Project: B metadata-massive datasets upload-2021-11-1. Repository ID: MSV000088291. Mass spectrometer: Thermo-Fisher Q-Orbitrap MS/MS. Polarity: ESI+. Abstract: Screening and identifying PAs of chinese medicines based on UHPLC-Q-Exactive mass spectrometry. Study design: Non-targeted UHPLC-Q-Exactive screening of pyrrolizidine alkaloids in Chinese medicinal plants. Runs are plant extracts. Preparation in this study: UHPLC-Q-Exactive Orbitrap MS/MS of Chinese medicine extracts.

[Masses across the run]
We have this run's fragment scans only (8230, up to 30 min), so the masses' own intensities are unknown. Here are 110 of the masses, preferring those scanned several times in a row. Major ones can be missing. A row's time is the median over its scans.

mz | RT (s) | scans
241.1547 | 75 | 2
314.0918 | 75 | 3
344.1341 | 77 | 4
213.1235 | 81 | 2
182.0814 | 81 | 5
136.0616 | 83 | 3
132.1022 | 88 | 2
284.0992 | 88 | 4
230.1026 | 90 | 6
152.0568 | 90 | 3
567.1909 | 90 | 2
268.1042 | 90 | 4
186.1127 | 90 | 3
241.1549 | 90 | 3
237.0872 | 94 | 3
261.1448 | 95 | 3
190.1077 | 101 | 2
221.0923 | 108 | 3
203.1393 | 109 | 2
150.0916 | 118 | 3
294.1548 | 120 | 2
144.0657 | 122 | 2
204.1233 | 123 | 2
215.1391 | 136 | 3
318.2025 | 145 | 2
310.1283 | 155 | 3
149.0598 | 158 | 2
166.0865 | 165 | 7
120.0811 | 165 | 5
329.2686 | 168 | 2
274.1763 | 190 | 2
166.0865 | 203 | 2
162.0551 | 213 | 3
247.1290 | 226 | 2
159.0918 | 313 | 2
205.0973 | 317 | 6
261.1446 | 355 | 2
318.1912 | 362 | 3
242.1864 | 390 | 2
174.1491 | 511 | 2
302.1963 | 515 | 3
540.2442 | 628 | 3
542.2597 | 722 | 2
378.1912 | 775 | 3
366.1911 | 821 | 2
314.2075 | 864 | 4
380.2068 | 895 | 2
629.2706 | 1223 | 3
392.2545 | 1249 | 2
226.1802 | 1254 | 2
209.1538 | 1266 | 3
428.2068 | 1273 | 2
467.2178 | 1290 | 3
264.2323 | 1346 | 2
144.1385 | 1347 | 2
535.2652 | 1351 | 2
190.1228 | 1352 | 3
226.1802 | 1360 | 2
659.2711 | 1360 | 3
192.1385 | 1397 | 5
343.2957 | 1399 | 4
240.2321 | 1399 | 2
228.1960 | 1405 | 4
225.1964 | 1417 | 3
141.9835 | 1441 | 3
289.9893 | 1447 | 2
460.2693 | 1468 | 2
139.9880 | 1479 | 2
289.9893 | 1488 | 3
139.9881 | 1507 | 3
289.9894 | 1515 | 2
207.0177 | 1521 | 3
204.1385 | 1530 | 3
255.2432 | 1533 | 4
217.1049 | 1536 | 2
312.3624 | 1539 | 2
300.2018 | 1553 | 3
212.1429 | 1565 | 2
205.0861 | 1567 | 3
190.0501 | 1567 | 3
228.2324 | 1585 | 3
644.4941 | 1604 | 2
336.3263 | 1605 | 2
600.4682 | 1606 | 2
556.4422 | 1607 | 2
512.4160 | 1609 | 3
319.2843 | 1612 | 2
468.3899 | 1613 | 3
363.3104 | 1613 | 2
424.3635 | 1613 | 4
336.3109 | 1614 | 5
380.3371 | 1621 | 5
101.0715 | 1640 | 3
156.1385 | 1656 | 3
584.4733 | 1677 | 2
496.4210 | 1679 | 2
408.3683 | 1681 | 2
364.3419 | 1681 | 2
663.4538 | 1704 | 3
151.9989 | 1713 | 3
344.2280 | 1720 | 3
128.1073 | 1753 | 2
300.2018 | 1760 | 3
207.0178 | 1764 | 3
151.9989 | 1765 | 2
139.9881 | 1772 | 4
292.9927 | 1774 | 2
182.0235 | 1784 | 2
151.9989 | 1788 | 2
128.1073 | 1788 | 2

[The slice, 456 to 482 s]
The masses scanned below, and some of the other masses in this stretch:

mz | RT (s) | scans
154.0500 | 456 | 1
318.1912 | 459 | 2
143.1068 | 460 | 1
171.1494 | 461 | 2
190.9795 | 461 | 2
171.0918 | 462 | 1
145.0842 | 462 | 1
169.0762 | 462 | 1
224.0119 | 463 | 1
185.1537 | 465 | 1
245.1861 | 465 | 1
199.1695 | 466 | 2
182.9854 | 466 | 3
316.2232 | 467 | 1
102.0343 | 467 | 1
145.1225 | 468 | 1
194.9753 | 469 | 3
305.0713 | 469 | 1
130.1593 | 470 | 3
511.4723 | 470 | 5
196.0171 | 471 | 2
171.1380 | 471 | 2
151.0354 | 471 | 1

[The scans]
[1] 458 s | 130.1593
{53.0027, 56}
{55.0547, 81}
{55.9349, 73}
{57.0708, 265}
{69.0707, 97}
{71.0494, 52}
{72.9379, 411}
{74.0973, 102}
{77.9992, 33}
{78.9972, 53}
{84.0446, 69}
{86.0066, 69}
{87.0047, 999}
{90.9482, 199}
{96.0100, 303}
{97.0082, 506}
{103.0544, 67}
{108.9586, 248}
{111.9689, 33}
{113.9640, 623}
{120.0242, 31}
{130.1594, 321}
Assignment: Neutral losses: C4H8 to 74.0973. Best ion formula, uncertain: C8H20N+. This spectrum alone may not be enough to confirm it. Some main peaks are unassigned, so the spectrum may be mixed.

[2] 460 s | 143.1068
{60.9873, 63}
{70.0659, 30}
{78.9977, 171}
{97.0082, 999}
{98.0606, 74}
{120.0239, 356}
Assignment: Best ion formula, uncertain: C8H15O2+. This spectrum alone may not be enough to confirm it. Some main peaks are unassigned, so the spectrum may be mixed.

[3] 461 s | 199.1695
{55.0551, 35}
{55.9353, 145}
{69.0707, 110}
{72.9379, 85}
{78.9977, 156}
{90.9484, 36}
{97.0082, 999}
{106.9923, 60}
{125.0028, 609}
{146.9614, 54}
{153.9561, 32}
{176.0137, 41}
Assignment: Best ion formula, uncertain: C12H23O2+. This spectrum alone may not be enough to confirm it. Some main peaks are unassigned, so the spectrum may be mixed.

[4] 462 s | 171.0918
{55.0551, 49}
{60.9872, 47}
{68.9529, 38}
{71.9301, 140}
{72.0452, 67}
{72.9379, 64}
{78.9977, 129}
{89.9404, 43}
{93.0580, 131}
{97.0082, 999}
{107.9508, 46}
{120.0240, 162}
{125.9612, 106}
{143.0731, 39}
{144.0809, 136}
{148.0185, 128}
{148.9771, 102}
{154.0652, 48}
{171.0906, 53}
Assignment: Likely calcium adduct ion: CaC5H15N4+. Confidence 0.68.

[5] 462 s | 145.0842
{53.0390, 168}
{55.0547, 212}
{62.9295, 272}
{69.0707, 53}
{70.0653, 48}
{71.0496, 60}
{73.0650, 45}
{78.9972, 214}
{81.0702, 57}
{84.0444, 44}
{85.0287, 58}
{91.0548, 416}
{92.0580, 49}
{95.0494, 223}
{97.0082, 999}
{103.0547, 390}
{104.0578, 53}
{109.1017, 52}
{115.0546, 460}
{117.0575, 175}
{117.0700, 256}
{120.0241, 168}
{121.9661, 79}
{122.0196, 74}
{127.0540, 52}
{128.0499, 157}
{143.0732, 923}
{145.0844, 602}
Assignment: Small ions: 85.0287 C4H5O2+, 81.0702 C6H9+, 71.0496 C4H7O+.

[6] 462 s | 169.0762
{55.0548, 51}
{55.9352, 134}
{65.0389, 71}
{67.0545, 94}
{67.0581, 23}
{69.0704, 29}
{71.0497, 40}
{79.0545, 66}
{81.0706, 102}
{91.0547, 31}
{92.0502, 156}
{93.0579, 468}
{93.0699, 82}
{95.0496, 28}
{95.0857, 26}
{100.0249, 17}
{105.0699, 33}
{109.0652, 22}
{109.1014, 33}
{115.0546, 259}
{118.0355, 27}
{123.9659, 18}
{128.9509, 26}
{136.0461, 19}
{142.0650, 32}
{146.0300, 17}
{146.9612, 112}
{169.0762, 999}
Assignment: Assigned ions: 115.0546 C9H7+, 92.0502 C6H6N+. Ion C11H9N2+, likely [M+H]+ of C11H8N2; structure open.

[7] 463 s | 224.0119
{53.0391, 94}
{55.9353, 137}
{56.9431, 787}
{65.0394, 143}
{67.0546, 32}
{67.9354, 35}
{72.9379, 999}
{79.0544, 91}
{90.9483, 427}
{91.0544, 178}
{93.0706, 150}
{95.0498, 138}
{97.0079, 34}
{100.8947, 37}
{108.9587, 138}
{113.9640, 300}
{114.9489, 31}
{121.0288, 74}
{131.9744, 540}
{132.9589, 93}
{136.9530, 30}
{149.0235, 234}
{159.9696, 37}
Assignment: Reads as inorganic or metal-containing ion. Confidence 0.80.

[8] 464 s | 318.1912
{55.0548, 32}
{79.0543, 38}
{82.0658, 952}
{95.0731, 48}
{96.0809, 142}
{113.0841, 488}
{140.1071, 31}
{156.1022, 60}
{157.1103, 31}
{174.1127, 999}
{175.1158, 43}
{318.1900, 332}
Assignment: Assigned product ions: 174.1127 C8H16NO3+, 156.1022 C8H14NO2+, 96.0809 C6H10N+, 82.0658 C5H8N+. Tentatively CC(C)C(O)(C(=O)OCC1CC[N+]2([O-])CCC(O)C12)C(C)O or a related isomer (C15H27NO6, [M+H]+). Confidence 0.52. Class: Pyrrolizidines.
Structure candidates for C15H27NO6 [M+H]+, most likely first: CC(C)C(O)(C(=O)OCC1CC[N+]2([O-])CCC(O)C12)C(C)O, p=36%; CC(C)C(O)(C(=O)OC1CC[N+]2([O-])CCC(CO)C12)C(C)O, p=15%; not listed, p=49%

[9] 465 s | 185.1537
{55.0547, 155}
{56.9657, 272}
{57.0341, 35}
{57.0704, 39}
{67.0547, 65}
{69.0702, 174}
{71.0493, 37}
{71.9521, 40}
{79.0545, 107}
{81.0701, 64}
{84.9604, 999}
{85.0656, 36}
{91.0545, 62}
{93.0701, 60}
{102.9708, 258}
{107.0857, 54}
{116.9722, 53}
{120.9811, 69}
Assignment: Assigned product ions: 79.0545 C6H7+, 69.0702 C5H9+, 67.0547 C5H7+, 55.0547 C4H7+. Ion C11H21O2+, likely [M+H]+ of C11H20O2; structure open. Some main peaks are unassigned, so the spectrum may be mixed.

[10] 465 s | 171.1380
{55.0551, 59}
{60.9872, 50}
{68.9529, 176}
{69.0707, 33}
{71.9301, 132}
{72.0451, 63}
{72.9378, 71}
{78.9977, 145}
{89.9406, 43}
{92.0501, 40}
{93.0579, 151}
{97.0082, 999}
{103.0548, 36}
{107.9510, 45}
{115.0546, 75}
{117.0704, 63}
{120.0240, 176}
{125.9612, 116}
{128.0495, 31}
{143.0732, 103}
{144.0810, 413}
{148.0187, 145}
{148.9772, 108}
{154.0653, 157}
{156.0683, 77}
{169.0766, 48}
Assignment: Ion C10H19O2+, likely [M+H]+ of C10H18O2; structure open. Some main peaks are unassigned, so the spectrum may be mixed.

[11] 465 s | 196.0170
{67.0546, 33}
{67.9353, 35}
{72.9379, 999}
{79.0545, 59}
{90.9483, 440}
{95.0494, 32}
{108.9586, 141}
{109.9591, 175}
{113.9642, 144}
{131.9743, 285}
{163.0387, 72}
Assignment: Reads as inorganic or metal-containing ion. Confidence 0.80.

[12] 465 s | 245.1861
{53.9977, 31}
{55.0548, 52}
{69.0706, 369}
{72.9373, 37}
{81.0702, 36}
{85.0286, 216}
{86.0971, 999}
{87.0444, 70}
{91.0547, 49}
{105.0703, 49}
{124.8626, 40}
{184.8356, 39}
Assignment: Fragments: 86.0971 C5H12N+, 69.0706 C5H9+. Ion C12H25N2O3+, likely [M+H]+ of C12H24N2O3; structure open. Confidence 0.81.
Structure candidates for C12H24N2O3 [M+H]+, most likely first: Leucylleucine, CC(C)CC(N)C(=O)NC(CC(C)C)C(=O)O, p=22%; H-Ile-Leu-OH, CCC(C)C(N)C(=O)NC(CC(C)C)C(=O)O, p=9%; H-Leu-Ile-OH, CCC(C)C(NC(=O)C(N)CC(C)C)C(=O)O, p=6%; Isoleucylisoleucine, CCC(C)C(N)C(=O)NC(C(=O)O)C(C)CC, p=6%; not listed, p=57%

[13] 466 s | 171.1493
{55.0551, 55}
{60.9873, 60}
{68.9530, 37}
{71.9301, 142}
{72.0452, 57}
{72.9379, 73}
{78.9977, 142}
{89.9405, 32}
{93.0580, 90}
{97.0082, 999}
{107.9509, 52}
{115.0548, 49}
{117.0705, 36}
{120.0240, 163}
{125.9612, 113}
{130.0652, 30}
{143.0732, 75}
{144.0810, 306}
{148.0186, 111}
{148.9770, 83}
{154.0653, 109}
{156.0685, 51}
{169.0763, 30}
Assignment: Best ion formula, uncertain: C9H19N2O+. This spectrum alone may not be enough to confirm it. Some main peaks are unassigned, so the spectrum may be mixed.

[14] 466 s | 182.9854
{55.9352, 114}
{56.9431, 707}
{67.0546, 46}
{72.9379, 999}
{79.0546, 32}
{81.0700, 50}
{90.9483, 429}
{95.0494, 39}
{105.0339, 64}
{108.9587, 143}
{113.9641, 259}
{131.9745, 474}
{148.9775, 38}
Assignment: Reads as inorganic or metal-containing ion. Confidence 0.80.

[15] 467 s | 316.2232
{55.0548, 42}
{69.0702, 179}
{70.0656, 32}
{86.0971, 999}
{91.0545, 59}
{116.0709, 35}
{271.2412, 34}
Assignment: Best ion formula, uncertain: C15H30N3O4+. This spectrum alone may not be enough to confirm it. Confidence 0.80.
Structure candidates for C15H29N3O4 [M+H]+, most likely first: CC(C)C(N)C(=O)NC(C(=O)NC(C(=O)O)C(C)C)C(C)C, p=54%; not listed, p=46%

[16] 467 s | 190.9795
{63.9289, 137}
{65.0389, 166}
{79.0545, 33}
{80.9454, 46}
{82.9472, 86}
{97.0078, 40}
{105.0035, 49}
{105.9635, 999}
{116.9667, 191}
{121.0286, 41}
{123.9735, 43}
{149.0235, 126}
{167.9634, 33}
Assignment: Likely calcium adduct ion: CaC3H7N2O3S+. Confidence 0.53.

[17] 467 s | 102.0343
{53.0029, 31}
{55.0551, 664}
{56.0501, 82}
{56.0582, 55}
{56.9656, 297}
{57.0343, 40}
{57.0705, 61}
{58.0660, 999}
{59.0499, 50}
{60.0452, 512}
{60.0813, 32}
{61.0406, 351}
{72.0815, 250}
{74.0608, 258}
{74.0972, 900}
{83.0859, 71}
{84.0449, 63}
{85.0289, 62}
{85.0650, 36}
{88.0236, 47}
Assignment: Unassigned.

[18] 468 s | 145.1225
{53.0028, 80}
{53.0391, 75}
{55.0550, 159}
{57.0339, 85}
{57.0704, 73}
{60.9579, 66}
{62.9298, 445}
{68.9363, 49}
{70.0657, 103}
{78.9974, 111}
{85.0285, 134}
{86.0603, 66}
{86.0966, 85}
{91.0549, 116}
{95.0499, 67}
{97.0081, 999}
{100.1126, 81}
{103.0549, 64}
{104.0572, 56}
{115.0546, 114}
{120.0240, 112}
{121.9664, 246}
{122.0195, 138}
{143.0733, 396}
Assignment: Small ions: 100.1126 C6H14N+, 86.0966 C5H12N+, 70.0657 C4H8N+, 57.0704 C4H9+, 57.0339 C3H5O+.

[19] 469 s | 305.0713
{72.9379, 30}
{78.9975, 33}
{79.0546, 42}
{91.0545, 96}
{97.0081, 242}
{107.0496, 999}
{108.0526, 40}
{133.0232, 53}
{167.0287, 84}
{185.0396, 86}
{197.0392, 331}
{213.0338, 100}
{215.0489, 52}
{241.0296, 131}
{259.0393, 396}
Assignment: Small ions: 107.0496 C7H7O+, 91.0545 C7H7+.

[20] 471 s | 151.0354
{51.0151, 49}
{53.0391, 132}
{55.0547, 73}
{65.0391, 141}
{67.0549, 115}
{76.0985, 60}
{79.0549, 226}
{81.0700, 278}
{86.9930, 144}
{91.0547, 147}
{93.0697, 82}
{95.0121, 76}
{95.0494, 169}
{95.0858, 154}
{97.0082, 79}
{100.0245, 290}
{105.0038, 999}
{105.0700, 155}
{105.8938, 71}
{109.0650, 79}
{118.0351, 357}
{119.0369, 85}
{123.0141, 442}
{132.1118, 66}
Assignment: Small ions: 95.0494 C6H7O+, 65.0391 C5H5+, 55.0547 C4H7+, 53.0391 C4H5+.

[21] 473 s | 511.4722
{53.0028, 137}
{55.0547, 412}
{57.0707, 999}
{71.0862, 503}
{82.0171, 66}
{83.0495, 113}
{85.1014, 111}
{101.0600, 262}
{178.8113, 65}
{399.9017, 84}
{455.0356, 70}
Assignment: Fragments: 101.0600 C5H9O2+, 71.0862 C5H11+, 57.0707 C4H9+, 55.0547 C4H7+. Best ion formula, uncertain: C32H63O4+. Confidence 0.75.

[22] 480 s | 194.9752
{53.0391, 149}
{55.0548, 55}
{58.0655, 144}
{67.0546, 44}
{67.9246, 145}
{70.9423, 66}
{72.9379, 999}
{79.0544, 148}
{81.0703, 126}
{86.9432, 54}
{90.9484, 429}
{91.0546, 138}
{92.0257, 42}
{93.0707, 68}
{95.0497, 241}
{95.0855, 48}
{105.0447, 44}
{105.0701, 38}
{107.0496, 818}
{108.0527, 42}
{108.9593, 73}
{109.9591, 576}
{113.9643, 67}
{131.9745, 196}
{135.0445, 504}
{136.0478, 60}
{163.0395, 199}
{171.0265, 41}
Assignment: Not annotated.

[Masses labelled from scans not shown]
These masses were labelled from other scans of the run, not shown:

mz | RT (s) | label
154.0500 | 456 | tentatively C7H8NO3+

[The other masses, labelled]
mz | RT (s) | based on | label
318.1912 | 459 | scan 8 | tentatively CC(C)C(O)(C(=O)OCC1CC[N+]2([O-])CCC(O)C12)C(C)O or an isomer, C15H27NO6 [M+H]+
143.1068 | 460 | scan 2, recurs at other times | tentatively C8H15O2+ (the spectrum may be mixed) (perhaps background, or a peak's tail)
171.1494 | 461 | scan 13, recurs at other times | tentatively C9H19N2O+ (the spectrum may be mixed) (perhaps background, or a peak's tail)
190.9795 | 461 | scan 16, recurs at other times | probably a calcium adduct ion (perhaps background, or a peak's tail)
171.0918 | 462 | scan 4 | probably a calcium adduct ion
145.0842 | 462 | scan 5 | unknown
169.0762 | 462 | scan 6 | probably C11H8N2 [M+H]+
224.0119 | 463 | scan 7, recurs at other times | probably an inorganic or metal-containing ion (perhaps background, or a peak's tail)
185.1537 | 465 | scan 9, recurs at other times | probably C11H20O2 [M+H]+ (the spectrum may be mixed) (perhaps background, or a peak's tail)
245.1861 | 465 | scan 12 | probably C12H24N2O3 [M+H]+
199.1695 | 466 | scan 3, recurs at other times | tentatively C12H23O2+ (the spectrum may be mixed) (perhaps background, or a peak's tail)
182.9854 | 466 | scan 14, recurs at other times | probably an inorganic or metal-containing ion (perhaps background, or a peak's tail)
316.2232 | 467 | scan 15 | tentatively C15H30N3O4+
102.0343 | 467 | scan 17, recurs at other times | unknown (perhaps background, or a peak's tail)
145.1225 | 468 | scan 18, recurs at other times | unknown (perhaps background, or a peak's tail)
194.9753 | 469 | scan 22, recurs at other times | unknown (perhaps background, or a peak's tail)
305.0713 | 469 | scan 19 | unknown
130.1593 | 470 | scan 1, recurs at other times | tentatively C8H20N+ (the spectrum may be mixed) (perhaps background, or a peak's tail)
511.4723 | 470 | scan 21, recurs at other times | tentatively C32H63O4+ (perhaps background, or a peak's tail)
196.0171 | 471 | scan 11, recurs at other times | probably an inorganic or metal-containing ion (perhaps background, or a peak's tail)
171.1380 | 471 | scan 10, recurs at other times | probably C10H18O2 [M+H]+ (the spectrum may be mixed) (perhaps background, or a peak's tail)
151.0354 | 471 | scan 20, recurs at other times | unknown (perhaps background, or a peak's tail)